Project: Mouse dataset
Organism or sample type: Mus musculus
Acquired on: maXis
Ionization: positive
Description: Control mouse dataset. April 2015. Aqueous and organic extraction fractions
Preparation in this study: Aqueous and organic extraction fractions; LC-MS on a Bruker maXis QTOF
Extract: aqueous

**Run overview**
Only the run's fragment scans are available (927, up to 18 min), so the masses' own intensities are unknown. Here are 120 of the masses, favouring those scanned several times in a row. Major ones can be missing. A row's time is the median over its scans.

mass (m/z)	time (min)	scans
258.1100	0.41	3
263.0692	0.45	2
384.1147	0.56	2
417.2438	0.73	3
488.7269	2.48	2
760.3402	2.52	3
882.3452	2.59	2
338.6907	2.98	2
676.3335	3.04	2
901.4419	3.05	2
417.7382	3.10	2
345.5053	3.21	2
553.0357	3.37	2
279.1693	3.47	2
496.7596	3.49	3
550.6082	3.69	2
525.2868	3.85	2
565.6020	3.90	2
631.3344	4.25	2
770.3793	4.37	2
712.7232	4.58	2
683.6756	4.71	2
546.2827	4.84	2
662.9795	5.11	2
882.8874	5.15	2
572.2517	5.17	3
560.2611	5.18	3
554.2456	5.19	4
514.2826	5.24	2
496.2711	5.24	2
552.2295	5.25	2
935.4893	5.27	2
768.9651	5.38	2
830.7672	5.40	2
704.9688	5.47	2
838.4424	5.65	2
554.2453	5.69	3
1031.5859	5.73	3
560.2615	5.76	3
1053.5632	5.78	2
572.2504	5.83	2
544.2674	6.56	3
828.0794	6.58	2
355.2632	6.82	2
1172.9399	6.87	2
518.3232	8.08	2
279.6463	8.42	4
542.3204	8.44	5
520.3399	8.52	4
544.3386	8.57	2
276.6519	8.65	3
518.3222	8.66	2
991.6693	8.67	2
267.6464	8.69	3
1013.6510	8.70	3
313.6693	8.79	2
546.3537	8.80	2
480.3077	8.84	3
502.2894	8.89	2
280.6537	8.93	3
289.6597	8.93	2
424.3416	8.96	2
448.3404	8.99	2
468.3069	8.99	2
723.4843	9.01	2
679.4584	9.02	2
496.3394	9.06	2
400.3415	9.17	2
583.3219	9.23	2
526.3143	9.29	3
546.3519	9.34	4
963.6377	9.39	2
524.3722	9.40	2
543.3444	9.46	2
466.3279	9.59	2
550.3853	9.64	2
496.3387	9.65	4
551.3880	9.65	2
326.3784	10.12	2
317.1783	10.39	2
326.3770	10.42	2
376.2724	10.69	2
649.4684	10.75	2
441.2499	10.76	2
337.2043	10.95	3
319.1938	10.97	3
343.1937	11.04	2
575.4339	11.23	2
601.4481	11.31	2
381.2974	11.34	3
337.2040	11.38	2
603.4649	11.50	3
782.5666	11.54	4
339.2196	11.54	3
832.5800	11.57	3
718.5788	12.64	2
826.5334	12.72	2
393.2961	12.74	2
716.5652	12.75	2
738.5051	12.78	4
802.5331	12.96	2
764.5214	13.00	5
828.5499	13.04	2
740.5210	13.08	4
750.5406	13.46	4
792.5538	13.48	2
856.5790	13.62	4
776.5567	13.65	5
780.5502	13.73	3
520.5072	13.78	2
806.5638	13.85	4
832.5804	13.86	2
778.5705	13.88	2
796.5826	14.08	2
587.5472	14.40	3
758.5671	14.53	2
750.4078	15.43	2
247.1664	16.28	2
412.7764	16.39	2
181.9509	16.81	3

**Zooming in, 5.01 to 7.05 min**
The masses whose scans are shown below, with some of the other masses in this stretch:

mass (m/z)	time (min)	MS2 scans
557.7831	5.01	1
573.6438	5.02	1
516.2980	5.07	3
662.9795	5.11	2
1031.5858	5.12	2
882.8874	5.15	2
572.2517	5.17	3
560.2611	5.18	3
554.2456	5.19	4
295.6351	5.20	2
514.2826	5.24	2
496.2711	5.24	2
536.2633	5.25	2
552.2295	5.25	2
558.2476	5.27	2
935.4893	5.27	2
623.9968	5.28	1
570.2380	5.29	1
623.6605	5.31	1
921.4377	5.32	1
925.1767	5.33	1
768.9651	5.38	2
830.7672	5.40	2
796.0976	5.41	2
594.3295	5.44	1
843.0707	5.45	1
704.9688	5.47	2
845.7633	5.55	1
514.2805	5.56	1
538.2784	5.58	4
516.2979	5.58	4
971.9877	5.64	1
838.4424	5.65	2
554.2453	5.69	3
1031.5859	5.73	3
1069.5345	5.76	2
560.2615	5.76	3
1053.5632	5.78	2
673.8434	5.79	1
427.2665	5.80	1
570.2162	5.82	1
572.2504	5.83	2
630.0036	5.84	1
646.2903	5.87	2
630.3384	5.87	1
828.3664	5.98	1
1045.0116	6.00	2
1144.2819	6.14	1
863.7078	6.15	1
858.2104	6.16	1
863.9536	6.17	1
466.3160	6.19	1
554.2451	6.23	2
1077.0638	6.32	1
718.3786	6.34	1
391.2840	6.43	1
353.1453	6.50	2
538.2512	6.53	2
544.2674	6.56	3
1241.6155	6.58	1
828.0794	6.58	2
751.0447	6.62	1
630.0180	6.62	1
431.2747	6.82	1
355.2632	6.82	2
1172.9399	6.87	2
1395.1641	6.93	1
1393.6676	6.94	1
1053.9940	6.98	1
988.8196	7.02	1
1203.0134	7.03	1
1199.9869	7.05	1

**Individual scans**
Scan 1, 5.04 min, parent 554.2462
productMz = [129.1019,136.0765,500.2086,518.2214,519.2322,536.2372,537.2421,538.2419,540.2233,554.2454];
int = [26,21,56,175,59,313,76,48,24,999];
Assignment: Candidate ion formulas, none certain: C27H37N3NaO8+ 0.51. Top candidate: [M+Na]+ of C27H37N3O8. Under C27H37N3NaO8+: assigned ions: 536.2372 C27H35N3NaO7+, 136.0765 C8H10NO+, 129.1019 C6H13N2O+. Mass differences fit H2O to 536.2372.

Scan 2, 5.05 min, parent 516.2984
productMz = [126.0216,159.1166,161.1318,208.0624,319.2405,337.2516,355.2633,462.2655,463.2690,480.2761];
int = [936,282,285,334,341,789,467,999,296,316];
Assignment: Likely formula C26H45NO7S ([M+H]+, ion C26H46NO7S+). Likely class: Steroids and steroid derivatives.
Peak assignments:
- 480.2761: C26H42NO5S+
- 462.2655: C26H40NO4S+
- 337.2516: C24H33O+
- 319.2405: C24H31+
- 208.0624: C7H14NO4S+
- 161.1318: C12H17+
- 159.1166: C12H15+
- 126.0216: C2H8NO3S+

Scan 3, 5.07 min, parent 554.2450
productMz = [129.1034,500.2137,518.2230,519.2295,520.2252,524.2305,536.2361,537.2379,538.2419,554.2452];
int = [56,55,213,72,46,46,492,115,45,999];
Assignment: Mass differences fit H2O to 536.2361, 2 H2O to 518.2230, 3 H2O to 500.2137. By mass alone: 129.1034 C6H13N2O+.

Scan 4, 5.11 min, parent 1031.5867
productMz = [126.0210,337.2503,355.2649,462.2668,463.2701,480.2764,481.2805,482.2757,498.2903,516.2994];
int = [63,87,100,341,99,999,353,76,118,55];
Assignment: Comes out with scan 2, and the two masses fit one molecule, C26H45NO7S, as [M+H]+ there and [2M+H]+ here. That would make the ion C52H91N2O14S2+.
Peak assignments:
- 126.0210: C2H8NO3S+

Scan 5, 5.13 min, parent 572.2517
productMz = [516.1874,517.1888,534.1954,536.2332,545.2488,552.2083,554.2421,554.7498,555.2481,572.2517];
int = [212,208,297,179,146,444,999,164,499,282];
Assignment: Candidate ion formulas, none certain: C36H34N3O4+ 0.12. Mass differences fit H2O to 554.2421, 2 H2O to 536.2332, C4H8 to 516.1874.

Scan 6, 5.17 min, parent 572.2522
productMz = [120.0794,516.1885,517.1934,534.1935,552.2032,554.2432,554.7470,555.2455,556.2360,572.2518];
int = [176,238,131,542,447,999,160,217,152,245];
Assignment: Mass differences fit H2O to 554.2432, C4H8 to 516.1885.

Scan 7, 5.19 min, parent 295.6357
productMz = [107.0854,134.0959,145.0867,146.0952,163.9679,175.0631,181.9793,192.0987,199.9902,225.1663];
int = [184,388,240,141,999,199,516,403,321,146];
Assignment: No confident match or formula.

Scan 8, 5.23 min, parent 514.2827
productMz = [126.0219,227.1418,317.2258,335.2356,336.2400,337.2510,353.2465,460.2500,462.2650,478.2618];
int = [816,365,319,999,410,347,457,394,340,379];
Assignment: Likely formula C26H43NO7S ([M+H]+, ion C26H44NO7S+). Likely class: Steroids and steroid derivatives.
Ranked candidates for C26H43NO7S [M+H]+:
- 7-oxo-taurodeoxycholate, CC(CCC(=O)NCCS(=O)(=O)O)C1CCC2C3C(=O)CC4CC(O)CCC4(C)C3CC(O)C12C: 0.49
- CC(CCC(=O)NCCS(=O)(=O)O)C1CCC23C4C(CC(O)C12C)C1(C)CCC(O)CC1CC43O: 0.03
- none of these: 0.48
Peak assignments:
- 478.2618: C26H40NO5S+
- 460.2500: C26H38NO4S+
- 353.2465: C24H33O2+
- 337.2510: C24H33O+
- 335.2356: C24H31O+
- 317.2258: C24H29+
- 227.1418: C16H19O+
- 126.0219: C2H8NO3S+

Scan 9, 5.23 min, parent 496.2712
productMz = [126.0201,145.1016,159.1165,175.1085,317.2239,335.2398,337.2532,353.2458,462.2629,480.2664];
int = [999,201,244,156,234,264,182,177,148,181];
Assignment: Comes out with scan 8, and together they fit one molecule, C26H43NO7S, as [M+H]+ there and [M+H-H2O]+ here. That would make the ion C26H42NO6S+.
Peak assignments:
- 353.2458: C24H33O2+
- 317.2239: C24H29+
- 159.1165: C12H15+
- 145.1016: C11H13+

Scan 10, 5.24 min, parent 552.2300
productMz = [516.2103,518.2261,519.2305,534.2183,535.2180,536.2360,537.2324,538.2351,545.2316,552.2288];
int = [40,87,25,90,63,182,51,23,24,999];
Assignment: Candidate ion formulas, none certain: C30H32F2N3O5+ 0.25; C27H33F3N3O6+ 0.16. Mass differences fit H2O to 534.2183, 2 H2O to 516.2103.

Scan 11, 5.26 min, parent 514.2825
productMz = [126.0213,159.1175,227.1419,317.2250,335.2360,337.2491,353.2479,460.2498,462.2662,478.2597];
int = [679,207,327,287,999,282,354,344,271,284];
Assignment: Tentatively 7-oxo-taurodeoxycholate, CC(CCC(=O)NCCS(=O)(=O)O)C1CCC2C3C(=O)CC4CC(O)CCC4(C)C3CC(O)C12C (C26H43NO7S, [M+H]+). Likely class: Steroids and steroid derivatives.
Ranked candidates for C26H43NO7S [M+H]+:
- 7-oxo-taurodeoxycholate, CC(CCC(=O)NCCS(=O)(=O)O)C1CCC2C3C(=O)CC4CC(O)CCC4(C)C3CC(O)C12C: 0.68
- none of these: 0.32
Peak assignments:
- 478.2597: C26H40NO5S+
- 460.2498: C26H38NO4S+
- 335.2360: C24H31O+
- 317.2250: C24H29+
- 227.1419: C16H19O+
- 159.1175: C12H15+
- 126.0213: C2H8NO3S+

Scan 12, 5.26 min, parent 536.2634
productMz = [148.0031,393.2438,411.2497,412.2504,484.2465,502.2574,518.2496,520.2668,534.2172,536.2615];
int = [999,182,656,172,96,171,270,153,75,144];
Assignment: Comes out with scan 11, and together they fit one molecule, C26H43NO7S, as [M+H]+ there and [M+Na]+ here. The ion is then C26H43NNaO7S+.
Peak assignments:
- 536.2615: C26H43NNaO7S+ precursor
- 518.2496: C26H41NNaO6S+

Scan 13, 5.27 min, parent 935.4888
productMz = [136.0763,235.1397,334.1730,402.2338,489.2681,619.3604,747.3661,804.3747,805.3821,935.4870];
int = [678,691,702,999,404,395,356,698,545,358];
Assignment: No confident match or formula.

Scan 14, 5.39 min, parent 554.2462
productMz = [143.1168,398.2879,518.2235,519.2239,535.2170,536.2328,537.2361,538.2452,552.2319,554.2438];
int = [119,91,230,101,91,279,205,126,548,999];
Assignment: Mass differences fit H2O to 536.2328, 2 H2O to 518.2235.

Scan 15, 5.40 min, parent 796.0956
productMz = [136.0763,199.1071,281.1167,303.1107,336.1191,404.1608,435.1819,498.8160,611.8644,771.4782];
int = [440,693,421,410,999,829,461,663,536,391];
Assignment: Not annotated.

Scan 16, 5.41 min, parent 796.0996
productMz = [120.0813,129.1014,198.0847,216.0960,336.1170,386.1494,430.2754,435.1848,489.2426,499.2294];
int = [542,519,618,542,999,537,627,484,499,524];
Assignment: By mass alone: 120.0813 C8H10N+. Often a marker: 120.0813 (phenylalanine immonium); isomers are possible.

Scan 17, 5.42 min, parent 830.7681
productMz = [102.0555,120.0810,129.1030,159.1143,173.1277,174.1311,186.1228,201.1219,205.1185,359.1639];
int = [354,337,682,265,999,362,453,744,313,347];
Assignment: By mass alone: 129.1030 C6H13N2O+, 120.0810 C8H10N+, 102.0555 C4H8NO2+. Often a marker: 120.0810 (phenylalanine immonium); isomers are possible.

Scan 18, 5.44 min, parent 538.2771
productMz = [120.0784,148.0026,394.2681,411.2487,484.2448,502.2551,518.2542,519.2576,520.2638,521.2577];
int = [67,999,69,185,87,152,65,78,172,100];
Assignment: Ion formula probably C26H45NNaO7S+. Likely class: Steroids and steroid derivatives.
Peak assignments:
- 521.2577: C26H42NaO7S+
- 120.0784: C6H11NNa+

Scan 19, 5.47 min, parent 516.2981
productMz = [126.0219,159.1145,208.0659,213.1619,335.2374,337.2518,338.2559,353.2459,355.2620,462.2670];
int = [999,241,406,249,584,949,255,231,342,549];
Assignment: Tentative: taurohyocholic acid (C26H45NO7S, [M+H]+), CC(CCC(=O)NCCS(=O)(=O)O)C1CCC2C3C(O)C(O)C4CC(O)CCC4(C)C3CCC12C, or a close isomer. Belongs to Lipids and lipid-like molecules > Steroids and steroid derivatives.
Peak assignments:
- 462.2670: C26H40NO4S+
- 355.2620: C24H35O2+
- 337.2518: C24H33O+
- 213.1619: C16H21+
- 126.0219: C2H8NO3S+

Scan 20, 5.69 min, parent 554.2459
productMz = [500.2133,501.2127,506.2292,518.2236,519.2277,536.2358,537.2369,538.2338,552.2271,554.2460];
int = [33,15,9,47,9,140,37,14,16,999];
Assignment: Candidate ion formulas, none certain: C23H40NO14+ 0.61. Top candidate: [M+H]+ of C23H39NO14. Under C23H40NO14+: fragment formulas: 536.2358 C23H38NO13+, 518.2236 C23H36NO12+, 501.2127 C20H37O14+, 500.2133 C23H34NO11+. Mass differences fit H2O to 536.2358, 2 H2O to 518.2236, 3 H2O to 500.2133.

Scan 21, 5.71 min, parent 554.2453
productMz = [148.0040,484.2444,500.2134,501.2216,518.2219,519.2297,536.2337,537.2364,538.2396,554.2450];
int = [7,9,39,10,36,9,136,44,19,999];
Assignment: Mass differences fit H2O to 536.2337, 2 H2O to 518.2219, 3 H2O to 500.2134.

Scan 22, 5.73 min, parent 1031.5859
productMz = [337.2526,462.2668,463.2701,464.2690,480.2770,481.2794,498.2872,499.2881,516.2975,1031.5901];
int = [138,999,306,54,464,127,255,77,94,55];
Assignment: The ion is C52H91N2O14S2+. Likely class: Steroids and steroid derivatives.

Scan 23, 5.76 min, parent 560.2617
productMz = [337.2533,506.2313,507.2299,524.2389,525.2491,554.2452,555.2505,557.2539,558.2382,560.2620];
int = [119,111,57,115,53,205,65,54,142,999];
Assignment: Mass differences fit 2 H2O to 524.2389, 3 H2O to 506.2313.

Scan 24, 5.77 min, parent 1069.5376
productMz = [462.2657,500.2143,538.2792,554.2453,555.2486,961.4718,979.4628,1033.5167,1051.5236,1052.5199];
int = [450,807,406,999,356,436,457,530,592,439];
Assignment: Ion formula probably C52H90KN2O14S2+. This ion alone may not settle the call.
Peak assignments:
- 1052.5199: C52H87KNO14S2+
- 1033.5167: C52H86KN2O12S2+
- 979.4628: C49H80KO13S2+

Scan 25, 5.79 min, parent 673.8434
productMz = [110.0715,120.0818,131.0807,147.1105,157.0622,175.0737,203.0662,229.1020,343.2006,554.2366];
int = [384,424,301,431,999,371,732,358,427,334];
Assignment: By mass alone: 131.0807 C5H11N2O2+.

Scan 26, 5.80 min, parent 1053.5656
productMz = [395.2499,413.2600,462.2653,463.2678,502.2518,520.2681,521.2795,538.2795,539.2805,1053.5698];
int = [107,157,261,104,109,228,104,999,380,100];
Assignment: Ion formula probably C52H90N2NaO14S2+. Some main peaks are unassigned, so the spectrum may be mixed.

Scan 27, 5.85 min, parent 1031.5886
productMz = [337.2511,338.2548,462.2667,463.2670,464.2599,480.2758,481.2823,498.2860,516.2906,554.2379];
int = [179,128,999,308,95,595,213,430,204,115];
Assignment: The ion is C52H91N2O14S2+. Likely class: Steroids and steroid derivatives.
Peak assignments:
- 338.2548: C16H36NO6+

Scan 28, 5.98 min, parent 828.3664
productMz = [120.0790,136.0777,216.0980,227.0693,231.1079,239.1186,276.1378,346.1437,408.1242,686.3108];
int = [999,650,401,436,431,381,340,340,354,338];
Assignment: Unassigned.

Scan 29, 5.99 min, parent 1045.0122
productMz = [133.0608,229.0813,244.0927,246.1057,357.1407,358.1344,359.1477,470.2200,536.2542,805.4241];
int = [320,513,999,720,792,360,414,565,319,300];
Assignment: No confident match or formula.

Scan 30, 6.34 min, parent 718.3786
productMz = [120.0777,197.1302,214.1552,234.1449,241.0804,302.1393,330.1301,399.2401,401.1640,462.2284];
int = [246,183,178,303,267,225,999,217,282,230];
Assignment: Candidate ion formulas, none certain: C33H61NNaO12S+ 0.10.

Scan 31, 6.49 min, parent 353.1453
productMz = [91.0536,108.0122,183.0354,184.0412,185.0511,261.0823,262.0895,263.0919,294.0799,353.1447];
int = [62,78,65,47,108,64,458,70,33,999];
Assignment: Benzyltriphenylphosphonium, c1ccc(C[P+](c2ccccc2)(c2ccccc2)c2ccccc2)cc1; C25H22P, [M]+. No standard was run. Likely class: Benzene and substituted derivatives.
Ranked candidates for C25H22P [M]+:
- Benzyltriphenylphosphonium, c1ccc(C[P+](c2ccccc2)(c2ccccc2)c2ccccc2)cc1: 0.90
- none of these: 0.10
Peak assignments:
- 353.1447: C25H22P+ precursor
- 261.0823: C18H14P+
- 185.0511: C12H10P+
- 183.0354: C12H8P+

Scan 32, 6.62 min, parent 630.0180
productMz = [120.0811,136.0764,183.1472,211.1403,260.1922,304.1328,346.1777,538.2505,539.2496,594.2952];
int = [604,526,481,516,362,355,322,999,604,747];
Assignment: By mass alone: 136.0764 C8H10NO+, 120.0811 C8H10N+. Often a marker: 136.0764 (tyrosine immonium), 120.0811 (phenylalanine immonium); isomers are possible.

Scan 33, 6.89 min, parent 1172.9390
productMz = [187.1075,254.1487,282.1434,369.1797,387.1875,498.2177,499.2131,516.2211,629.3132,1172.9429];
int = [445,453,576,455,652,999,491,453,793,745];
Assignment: Unassigned.

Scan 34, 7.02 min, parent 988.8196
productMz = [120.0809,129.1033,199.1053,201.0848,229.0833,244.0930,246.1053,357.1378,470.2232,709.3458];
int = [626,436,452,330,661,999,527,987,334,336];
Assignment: By mass alone: 129.1033 C6H13N2O+, 120.0809 C8H10N+. Often a marker: 120.0809 (phenylalanine immonium); isomers are possible.

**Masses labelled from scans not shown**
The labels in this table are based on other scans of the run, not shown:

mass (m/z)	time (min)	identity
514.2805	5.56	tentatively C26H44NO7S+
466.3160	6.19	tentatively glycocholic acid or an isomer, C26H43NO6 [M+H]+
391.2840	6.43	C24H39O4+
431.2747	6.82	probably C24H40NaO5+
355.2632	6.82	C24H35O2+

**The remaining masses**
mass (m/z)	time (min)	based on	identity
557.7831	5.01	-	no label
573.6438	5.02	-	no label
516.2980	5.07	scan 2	probably C26H45NO7S [M+H]+
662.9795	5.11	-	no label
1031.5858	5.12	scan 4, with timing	probably [2M+H]+ of the molecule that gives 516.2980 (C26H45NO7S)
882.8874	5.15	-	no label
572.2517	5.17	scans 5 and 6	no label
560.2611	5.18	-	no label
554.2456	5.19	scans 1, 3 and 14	no label
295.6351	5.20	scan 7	no label
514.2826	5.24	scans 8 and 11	tentatively 7-oxo-taurodeoxycholate, C26H43NO7S [M+H]+
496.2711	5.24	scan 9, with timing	probably [M+H-H2O]+ of the molecule that gives 514.2826 (tentatively 7-oxo-taurodeoxycholate)
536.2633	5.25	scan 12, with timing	probably [M+Na]+ of the molecule that gives 514.2826 (tentatively 7-oxo-taurodeoxycholate)
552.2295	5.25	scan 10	no label
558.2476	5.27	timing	probably [M+2Na-H]+ of the molecule that gives 514.2826 (tentatively 7-oxo-taurodeoxycholate)
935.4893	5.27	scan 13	no label
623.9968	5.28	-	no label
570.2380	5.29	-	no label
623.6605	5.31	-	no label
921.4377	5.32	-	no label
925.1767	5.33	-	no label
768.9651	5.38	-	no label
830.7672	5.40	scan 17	no label
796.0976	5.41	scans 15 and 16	no label
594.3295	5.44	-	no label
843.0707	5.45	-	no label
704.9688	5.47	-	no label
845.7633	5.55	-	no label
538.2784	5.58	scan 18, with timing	probably [M+Na]+ of the molecule that gives 516.2979 (tentatively taurohyocholic acid or an isomer)
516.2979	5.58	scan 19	tentatively taurohyocholic acid or an isomer, C26H45NO7S [M+H]+
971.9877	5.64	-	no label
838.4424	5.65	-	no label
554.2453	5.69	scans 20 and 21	no label
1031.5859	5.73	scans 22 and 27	C52H91N2O14S2+
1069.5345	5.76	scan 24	tentatively C52H90KN2O14S2+
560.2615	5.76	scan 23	no label
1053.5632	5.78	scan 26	tentatively C52H90N2NaO14S2+ (the spectrum may be mixed)
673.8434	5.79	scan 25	no label
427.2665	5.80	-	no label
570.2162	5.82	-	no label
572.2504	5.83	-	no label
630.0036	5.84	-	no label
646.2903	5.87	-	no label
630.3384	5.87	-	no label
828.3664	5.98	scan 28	no label
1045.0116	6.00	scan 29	no label
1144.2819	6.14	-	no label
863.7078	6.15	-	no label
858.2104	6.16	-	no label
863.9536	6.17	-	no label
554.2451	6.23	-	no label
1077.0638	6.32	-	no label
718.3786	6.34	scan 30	no label
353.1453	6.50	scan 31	Benzyltriphenylphosphonium, C25H22P [M]+, usually a lab contaminant
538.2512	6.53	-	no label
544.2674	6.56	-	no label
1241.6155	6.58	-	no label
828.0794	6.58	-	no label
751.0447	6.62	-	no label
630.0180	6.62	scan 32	no label
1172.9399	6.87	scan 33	no label
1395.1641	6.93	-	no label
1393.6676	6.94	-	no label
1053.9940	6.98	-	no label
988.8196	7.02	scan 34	no label
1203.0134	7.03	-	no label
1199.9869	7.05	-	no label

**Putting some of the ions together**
- At 5.07 min, 2 masses probably come from one molecule, C26H45NO7S: 516.2980 [M+H]+ and 1031.5858 [2M+H]+.
- At 5.24 min, 4 masses probably come from one molecule, tentatively 7-oxo-taurodeoxycholate (C26H43NO7S): 514.2826 [M+H]+, 536.2633 [M+Na]+, 496.2711 [M+H-H2O]+ and 558.2476 [M+2Na-H]+.
- At 5.58 min, 2 masses probably come from one molecule, tentatively taurohyocholic acid or an isomer (C26H45NO7S): 516.2979 [M+H]+ and 538.2784 [M+Na]+.